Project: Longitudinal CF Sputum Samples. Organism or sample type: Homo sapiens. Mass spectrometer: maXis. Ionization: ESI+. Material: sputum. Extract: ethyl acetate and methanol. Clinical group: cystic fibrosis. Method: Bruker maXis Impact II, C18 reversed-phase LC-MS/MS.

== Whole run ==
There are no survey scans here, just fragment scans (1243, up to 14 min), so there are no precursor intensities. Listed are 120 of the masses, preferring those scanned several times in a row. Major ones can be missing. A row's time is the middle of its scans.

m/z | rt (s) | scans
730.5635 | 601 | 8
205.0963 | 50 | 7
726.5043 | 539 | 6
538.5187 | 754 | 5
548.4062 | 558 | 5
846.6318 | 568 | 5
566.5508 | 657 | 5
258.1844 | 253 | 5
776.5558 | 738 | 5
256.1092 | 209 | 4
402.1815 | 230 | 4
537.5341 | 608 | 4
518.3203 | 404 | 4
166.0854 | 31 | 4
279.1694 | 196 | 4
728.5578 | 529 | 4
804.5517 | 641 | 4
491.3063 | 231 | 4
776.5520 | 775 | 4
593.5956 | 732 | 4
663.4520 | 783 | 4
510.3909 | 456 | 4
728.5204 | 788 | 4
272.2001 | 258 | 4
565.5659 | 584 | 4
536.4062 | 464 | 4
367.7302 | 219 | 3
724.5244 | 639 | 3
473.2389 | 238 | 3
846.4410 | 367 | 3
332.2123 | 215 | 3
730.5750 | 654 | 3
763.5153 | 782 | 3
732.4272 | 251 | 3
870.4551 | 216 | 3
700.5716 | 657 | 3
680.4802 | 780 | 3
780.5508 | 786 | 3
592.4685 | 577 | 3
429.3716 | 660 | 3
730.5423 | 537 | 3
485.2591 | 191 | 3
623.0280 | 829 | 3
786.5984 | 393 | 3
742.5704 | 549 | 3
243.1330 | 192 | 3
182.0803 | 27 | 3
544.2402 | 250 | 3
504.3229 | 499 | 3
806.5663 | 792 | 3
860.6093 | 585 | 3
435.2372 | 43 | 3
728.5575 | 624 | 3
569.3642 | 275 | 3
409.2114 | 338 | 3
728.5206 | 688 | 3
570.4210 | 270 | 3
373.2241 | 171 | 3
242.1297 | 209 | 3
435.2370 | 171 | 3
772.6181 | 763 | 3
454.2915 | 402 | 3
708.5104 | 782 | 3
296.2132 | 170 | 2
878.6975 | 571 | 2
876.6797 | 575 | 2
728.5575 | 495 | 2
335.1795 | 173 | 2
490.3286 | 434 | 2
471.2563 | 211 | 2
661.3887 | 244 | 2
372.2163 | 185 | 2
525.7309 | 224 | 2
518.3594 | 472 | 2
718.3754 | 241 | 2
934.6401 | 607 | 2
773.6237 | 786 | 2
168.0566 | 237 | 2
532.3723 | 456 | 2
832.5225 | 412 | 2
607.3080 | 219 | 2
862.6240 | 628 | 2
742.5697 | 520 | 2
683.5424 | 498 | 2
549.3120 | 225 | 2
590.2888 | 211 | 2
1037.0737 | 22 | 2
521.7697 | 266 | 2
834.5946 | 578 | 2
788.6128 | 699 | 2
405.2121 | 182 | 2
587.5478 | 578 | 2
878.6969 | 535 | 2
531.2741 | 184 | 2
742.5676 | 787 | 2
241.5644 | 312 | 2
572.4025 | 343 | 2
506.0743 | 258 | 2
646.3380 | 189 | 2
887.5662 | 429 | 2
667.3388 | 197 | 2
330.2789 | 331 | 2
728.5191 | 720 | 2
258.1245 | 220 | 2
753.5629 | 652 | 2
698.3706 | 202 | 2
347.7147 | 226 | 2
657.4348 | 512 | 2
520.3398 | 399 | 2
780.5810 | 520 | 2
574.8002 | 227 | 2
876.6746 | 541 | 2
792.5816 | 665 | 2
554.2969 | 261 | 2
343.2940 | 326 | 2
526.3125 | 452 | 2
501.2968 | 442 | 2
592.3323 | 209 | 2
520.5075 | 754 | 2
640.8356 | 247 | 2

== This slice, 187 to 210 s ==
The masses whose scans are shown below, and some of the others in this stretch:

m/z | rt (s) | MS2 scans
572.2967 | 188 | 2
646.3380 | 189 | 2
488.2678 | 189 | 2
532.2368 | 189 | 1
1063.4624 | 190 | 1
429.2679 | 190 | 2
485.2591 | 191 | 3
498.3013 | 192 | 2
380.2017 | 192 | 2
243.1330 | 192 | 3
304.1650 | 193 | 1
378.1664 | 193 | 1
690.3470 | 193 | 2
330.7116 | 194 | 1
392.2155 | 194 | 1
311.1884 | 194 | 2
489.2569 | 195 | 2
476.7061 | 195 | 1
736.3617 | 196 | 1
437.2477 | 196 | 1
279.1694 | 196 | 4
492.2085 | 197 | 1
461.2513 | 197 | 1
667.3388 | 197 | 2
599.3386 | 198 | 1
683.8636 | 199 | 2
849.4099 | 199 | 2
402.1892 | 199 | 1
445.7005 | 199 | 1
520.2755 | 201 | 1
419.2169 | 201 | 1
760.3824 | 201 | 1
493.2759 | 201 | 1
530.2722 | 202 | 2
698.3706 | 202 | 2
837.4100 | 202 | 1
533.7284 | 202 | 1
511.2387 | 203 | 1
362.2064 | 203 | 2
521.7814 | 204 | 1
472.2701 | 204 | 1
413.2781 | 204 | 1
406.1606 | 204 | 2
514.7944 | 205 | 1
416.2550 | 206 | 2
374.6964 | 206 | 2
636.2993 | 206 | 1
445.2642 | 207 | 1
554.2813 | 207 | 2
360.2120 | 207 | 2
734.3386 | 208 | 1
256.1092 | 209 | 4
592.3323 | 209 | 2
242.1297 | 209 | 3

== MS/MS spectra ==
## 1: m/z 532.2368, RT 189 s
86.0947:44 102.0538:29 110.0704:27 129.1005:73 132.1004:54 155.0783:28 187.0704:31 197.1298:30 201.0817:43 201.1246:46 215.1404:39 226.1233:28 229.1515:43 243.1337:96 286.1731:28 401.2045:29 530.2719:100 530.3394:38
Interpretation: Small ions: 110.0704 C5H8N3+, 102.0538 C4H8NO2+. Possible markers: 110.0704 (histidine immonium).

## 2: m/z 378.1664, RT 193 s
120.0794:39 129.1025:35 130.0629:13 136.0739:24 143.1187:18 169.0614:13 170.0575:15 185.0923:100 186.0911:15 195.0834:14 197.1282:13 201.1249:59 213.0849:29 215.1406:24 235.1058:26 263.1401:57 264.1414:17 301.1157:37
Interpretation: Small ions: 120.0794 C8H10N+. Possible markers: 120.0794 (phenylalanine immonium).

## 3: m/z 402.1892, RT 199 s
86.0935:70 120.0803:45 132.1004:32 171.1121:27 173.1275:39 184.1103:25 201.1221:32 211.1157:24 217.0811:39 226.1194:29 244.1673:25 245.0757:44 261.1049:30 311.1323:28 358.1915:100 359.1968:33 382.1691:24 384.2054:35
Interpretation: Small ions: 173.1275 C8H17N2O2+, 171.1121 C8H15N2O2+, 120.0803 C8H10N+. Possible markers: 120.0803 (phenylalanine immonium).

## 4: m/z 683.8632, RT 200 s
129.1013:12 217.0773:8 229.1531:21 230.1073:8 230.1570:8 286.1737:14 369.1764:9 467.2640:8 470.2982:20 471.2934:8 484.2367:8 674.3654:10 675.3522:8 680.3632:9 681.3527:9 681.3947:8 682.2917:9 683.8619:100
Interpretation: Small ions: 129.1013 C6H13N2O+.

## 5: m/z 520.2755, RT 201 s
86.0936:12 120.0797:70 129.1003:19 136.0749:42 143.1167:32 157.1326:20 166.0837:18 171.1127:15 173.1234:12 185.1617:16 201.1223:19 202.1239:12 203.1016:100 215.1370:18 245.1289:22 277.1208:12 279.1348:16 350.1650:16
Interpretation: Ion formula probably C25H38N5O7+. A better scan would help confirm this. (p = 0.74).
Annotated peaks:
120.0797 C8H10N+
136.0749 C8H10NO+
143.1167 C7H15N2O+
157.1326 C8H17N2O+
166.0837 C7H10N4O+•
171.1127 C8H15N2O2+
201.1223 C9H17N2O3+
203.1016 C8H15N2O4+
215.1370 C10H19N2O3+
277.1208 C19H17O2+
279.1348 C17H17N3O+•
350.1650 C12H24N5O7+ (loss of C13H14)

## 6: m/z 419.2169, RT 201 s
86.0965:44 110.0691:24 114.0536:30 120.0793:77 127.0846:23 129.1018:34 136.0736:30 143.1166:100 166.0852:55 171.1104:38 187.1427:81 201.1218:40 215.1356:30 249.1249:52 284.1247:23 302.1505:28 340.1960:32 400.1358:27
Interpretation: Small ions: 129.1018 C6H13N2O+, 114.0536 C5H8NO2+, 86.0965 C5H12N+. Possible markers: 86.0965 (leucine or isoleucine immonium).

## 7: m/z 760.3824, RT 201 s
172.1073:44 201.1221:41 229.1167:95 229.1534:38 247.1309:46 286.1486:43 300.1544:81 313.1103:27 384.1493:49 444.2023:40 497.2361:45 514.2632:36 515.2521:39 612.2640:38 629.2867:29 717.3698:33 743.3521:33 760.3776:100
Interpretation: Precursor loses NH3 to 743.3521.

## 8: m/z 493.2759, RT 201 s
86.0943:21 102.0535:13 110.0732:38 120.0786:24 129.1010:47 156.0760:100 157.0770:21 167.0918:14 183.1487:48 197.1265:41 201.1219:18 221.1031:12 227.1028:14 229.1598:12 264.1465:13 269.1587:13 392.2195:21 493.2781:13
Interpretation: Small ions: 167.0918 C7H11N4O+, 156.0760 C6H10N3O2+.

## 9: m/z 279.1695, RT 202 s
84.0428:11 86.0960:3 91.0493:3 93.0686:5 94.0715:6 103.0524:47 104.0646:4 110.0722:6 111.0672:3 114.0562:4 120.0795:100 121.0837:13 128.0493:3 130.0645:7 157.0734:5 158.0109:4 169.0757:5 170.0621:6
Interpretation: Likely formula C15H22N2O3 ([M+H]+, ion C15H23N2O3+). A better scan would help confirm this. (p = 0.90).
Annotated peaks:
93.0686 C7H9+ (loss of C8H14N2O3)
120.0795 C8H10N+ (loss of C7H13NO3)
130.0645 C9H8N+ (loss of C6H15NO3)

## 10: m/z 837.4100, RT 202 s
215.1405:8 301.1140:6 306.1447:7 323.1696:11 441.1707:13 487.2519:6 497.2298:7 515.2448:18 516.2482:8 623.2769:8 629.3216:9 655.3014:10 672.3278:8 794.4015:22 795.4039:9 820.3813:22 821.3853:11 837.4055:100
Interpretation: Precursor loses NH3 to 820.3813, HNCO to 794.4015.

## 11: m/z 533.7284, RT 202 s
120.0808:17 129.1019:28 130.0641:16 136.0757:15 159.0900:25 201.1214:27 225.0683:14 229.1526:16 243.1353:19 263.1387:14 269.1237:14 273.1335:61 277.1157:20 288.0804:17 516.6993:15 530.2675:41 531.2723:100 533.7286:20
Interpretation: Precursor loses NH3 to 516.6993. Small ions: 130.0641 C9H8N+, 129.1019 C6H13N2O+. Possible markers: 130.0641 (indole methylene).

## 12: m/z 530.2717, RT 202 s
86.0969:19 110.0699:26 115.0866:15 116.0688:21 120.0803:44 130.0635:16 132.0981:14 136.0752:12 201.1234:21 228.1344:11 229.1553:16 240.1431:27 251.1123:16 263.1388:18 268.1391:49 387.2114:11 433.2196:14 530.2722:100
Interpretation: Small ions: 136.0752 C8H10NO+, 120.0803 C8H10N+, 110.0699 C5H8N3+. Possible markers: 136.0752 (tyrosine immonium), 120.0803 (phenylalanine immonium), 110.0699 (histidine immonium).

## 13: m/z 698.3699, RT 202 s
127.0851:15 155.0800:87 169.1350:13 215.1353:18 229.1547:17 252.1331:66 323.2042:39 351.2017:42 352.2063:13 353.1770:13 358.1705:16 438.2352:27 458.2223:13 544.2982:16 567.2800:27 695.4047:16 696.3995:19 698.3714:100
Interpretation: Likely formula C31H51N7O11 ([M+H]+, ion C31H52N7O11+). (p = 0.73).
Annotated peaks:
127.0851 C6H11N2O+
155.0800 C7H11N2O2+
252.1331 C12H18N3O3+
323.2042 C15H31O7+
358.1705 C14H24N5O6+
458.2223 C19H32N5O8+
544.2982 C29H42N3O7+ (loss of C2H10N4O4)
567.2800 C30H39N4O7+
698.3714 precursor

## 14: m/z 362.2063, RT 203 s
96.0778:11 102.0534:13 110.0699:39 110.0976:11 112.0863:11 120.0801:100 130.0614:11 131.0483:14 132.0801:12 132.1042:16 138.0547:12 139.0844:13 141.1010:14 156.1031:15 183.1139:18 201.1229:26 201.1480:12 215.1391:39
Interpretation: Likely formula C19H27N3O4 ([M+H]+, ion C19H28N3O4+). (p = 0.75).
Possible structures for C19H27N3O4 [M+H]+ (probability):
Phe-Pro-Val, CC(C)C(NC(=O)C1CCCN1C(=O)C(N)Cc1ccccc1)C(=O)O (0.14)
Val-Phe-Pro, CC(C)C(N)C(=O)NC(Cc1ccccc1)C(=O)N1CCCC1C(=O)O (0.08)
Phe-Val-Pro, CC(C)C(NC(=O)C(N)Cc1ccccc1)C(=O)N1CCCC1C(=O)O (0.06)
CCOC(=O)C(C)NC(=O)C1CCCN1C(=O)C(N)Cc1ccccc1 (in silico) (0.03)
other (0.69)
Annotated peaks:
102.0534 C4H8NO2+
110.0699 C5H8N3+
112.0863 C5H10N3+
120.0801 C8H10N+
131.0483 C9H7O+
132.0801 C9H10N+
138.0547 C7H8NO2+
141.1010 C7H13N2O+
201.1229 C9H17N2O3+ (loss of C10H11NO)
201.1480 C11H21O3+ (loss of C8H7N3O)

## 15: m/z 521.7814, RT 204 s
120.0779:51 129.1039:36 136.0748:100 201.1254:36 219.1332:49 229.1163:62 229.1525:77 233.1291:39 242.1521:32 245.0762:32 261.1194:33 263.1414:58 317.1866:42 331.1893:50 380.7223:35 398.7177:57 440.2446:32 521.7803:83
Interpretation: Small ions: 136.0748 C8H10NO+. Possible markers: 136.0748 (tyrosine immonium).

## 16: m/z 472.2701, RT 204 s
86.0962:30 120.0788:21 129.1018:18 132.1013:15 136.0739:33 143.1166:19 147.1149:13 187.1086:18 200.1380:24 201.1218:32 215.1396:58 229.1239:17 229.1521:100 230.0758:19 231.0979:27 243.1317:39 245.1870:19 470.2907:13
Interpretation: Small ions: 132.1013 C6H14NO2+, 129.1018 C6H13N2O+, 86.0962 C5H12N+. Possible markers: 86.0962 (leucine or isoleucine immonium).

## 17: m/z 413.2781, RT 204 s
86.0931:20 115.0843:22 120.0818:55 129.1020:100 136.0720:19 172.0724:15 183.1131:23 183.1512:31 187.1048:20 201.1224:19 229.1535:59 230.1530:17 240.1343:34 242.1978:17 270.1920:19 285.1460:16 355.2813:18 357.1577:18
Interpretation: Small ions: 129.1020 C6H13N2O+.

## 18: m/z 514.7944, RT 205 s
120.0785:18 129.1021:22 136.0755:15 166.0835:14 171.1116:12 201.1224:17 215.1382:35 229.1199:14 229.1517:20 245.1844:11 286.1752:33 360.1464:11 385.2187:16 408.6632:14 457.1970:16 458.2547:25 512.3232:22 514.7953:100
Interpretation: Small ions: 171.1116 C8H15N2O2+, 136.0755 C8H10NO+. Possible markers: 136.0755 (tyrosine immonium).

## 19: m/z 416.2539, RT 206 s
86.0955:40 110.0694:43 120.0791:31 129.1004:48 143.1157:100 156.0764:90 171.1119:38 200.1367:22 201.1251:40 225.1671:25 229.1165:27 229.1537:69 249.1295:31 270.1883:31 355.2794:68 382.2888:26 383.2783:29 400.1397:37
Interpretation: Small ions: 171.1119 C8H15N2O2+, 86.0955 C5H12N+. Possible markers: 86.0955 (leucine or isoleucine immonium).

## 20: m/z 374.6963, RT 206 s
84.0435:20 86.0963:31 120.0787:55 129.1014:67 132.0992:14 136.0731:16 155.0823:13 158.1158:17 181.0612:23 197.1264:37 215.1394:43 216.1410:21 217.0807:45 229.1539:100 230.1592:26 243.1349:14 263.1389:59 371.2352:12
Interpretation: Small ions: 129.1014 C6H13N2O+, 86.0963 C5H12N+, 84.0435 C4H6NO+. Possible markers: 86.0963 (leucine or isoleucine immonium), 84.0435 (glutamate or glutamine fragment).

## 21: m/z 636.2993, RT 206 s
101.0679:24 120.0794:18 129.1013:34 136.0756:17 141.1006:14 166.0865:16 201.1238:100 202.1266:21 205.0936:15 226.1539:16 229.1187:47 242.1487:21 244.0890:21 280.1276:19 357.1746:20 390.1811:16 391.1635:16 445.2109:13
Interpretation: Small ions: 129.1013 C6H13N2O+, 120.0794 C8H10N+. Possible markers: 120.0794 (phenylalanine immonium).

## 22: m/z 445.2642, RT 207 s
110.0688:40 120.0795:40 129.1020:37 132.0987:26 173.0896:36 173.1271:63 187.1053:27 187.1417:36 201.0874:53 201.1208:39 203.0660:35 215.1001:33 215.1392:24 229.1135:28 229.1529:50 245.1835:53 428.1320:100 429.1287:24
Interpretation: The ion is C20H37N4O7+. A better scan would help confirm this.

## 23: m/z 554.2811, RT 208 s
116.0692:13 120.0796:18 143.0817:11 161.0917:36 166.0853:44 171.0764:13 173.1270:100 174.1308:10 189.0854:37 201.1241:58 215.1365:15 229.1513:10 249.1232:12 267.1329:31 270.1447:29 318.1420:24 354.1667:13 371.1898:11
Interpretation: Likely formula C25H39N5O9 ([M+H]+, ion C25H40N5O9+). (p = 0.86).
Possible structures for C25H39N5O9 [M+H]+ (probability):
CC(C)CC(NC(=O)C(N)CO)C(=O)NC(CO)C(=O)NC(C(=O)NC(Cc1ccccc1)C(=O)O)C(C)O (in silico) (0.07)
CCC(C)C(NC(=O)C(N)CO)C(=O)NC(CO)C(=O)NC(C(=O)NC(Cc1ccccc1)C(=O)O)C(C)O (in silico) (0.04)
other (0.89)
Annotated peaks:
116.0692 C5H10NO2+
120.0796 C8H10N+
161.0917 C6H13N2O3+
166.0853 C9H12NO2+
173.1270 C8H17N2O2+
189.0854 C7H13N2O4+
201.1241 C12H15N3+•
267.1329 C13H19N2O4+
318.1420 C16H20N3O4+
371.1898 C16H27N4O6+ (loss of C9H13NO3)

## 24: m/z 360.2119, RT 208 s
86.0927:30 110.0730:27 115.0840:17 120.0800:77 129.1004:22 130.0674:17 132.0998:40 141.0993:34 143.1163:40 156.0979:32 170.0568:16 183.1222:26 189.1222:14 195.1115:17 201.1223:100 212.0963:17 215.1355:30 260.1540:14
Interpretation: Ion formula probably C16H30N3O6+. A better scan would help confirm this.

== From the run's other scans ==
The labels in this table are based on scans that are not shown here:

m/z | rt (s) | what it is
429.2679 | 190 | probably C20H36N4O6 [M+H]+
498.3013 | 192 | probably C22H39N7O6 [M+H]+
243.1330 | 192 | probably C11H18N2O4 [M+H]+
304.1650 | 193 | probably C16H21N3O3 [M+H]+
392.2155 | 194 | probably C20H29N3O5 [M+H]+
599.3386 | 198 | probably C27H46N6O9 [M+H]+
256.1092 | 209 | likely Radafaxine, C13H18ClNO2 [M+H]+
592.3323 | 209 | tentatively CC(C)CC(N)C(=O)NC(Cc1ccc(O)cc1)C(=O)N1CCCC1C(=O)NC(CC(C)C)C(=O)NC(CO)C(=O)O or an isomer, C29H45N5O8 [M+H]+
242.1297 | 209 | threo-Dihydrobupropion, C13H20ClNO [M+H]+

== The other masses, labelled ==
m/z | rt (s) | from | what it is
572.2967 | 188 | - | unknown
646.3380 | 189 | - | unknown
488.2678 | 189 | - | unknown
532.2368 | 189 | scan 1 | unknown
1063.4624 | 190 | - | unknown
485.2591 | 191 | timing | probably [2M+H]+ of the molecule that gives 243.1330 (C11H18N2O4)
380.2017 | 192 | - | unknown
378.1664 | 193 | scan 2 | unknown
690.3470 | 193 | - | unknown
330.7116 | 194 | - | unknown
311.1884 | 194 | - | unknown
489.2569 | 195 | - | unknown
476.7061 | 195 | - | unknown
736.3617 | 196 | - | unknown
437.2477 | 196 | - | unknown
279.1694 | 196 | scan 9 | probably C15H22N2O3 [M+H]+
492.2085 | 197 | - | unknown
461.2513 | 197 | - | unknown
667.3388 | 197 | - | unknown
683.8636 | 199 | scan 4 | unknown
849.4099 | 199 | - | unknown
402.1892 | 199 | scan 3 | unknown
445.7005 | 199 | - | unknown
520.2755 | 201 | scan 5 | tentatively C25H38N5O7+
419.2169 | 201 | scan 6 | unknown
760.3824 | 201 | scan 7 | unknown
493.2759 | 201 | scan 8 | unknown
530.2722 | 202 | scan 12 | unknown
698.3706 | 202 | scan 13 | probably C31H51N7O11 [M+H]+
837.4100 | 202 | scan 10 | unknown
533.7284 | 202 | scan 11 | unknown
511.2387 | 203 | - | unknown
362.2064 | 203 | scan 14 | probably C19H27N3O4 [M+H]+
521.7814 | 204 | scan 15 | unknown
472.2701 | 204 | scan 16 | unknown
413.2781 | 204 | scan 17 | unknown
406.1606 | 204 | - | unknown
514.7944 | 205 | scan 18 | unknown
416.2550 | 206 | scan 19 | unknown
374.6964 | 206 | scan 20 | unknown
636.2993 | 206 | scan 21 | unknown
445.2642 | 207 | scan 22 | probably C20H37N4O7+
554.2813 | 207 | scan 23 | probably C25H39N5O9 [M+H]+
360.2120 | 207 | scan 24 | tentatively C16H30N3O6+
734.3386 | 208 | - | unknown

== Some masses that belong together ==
- At 192 s, 2 masses probably come from one molecule, C11H18N2O4: 243.1330 [M+H]+ and 485.2591 [2M+H]+.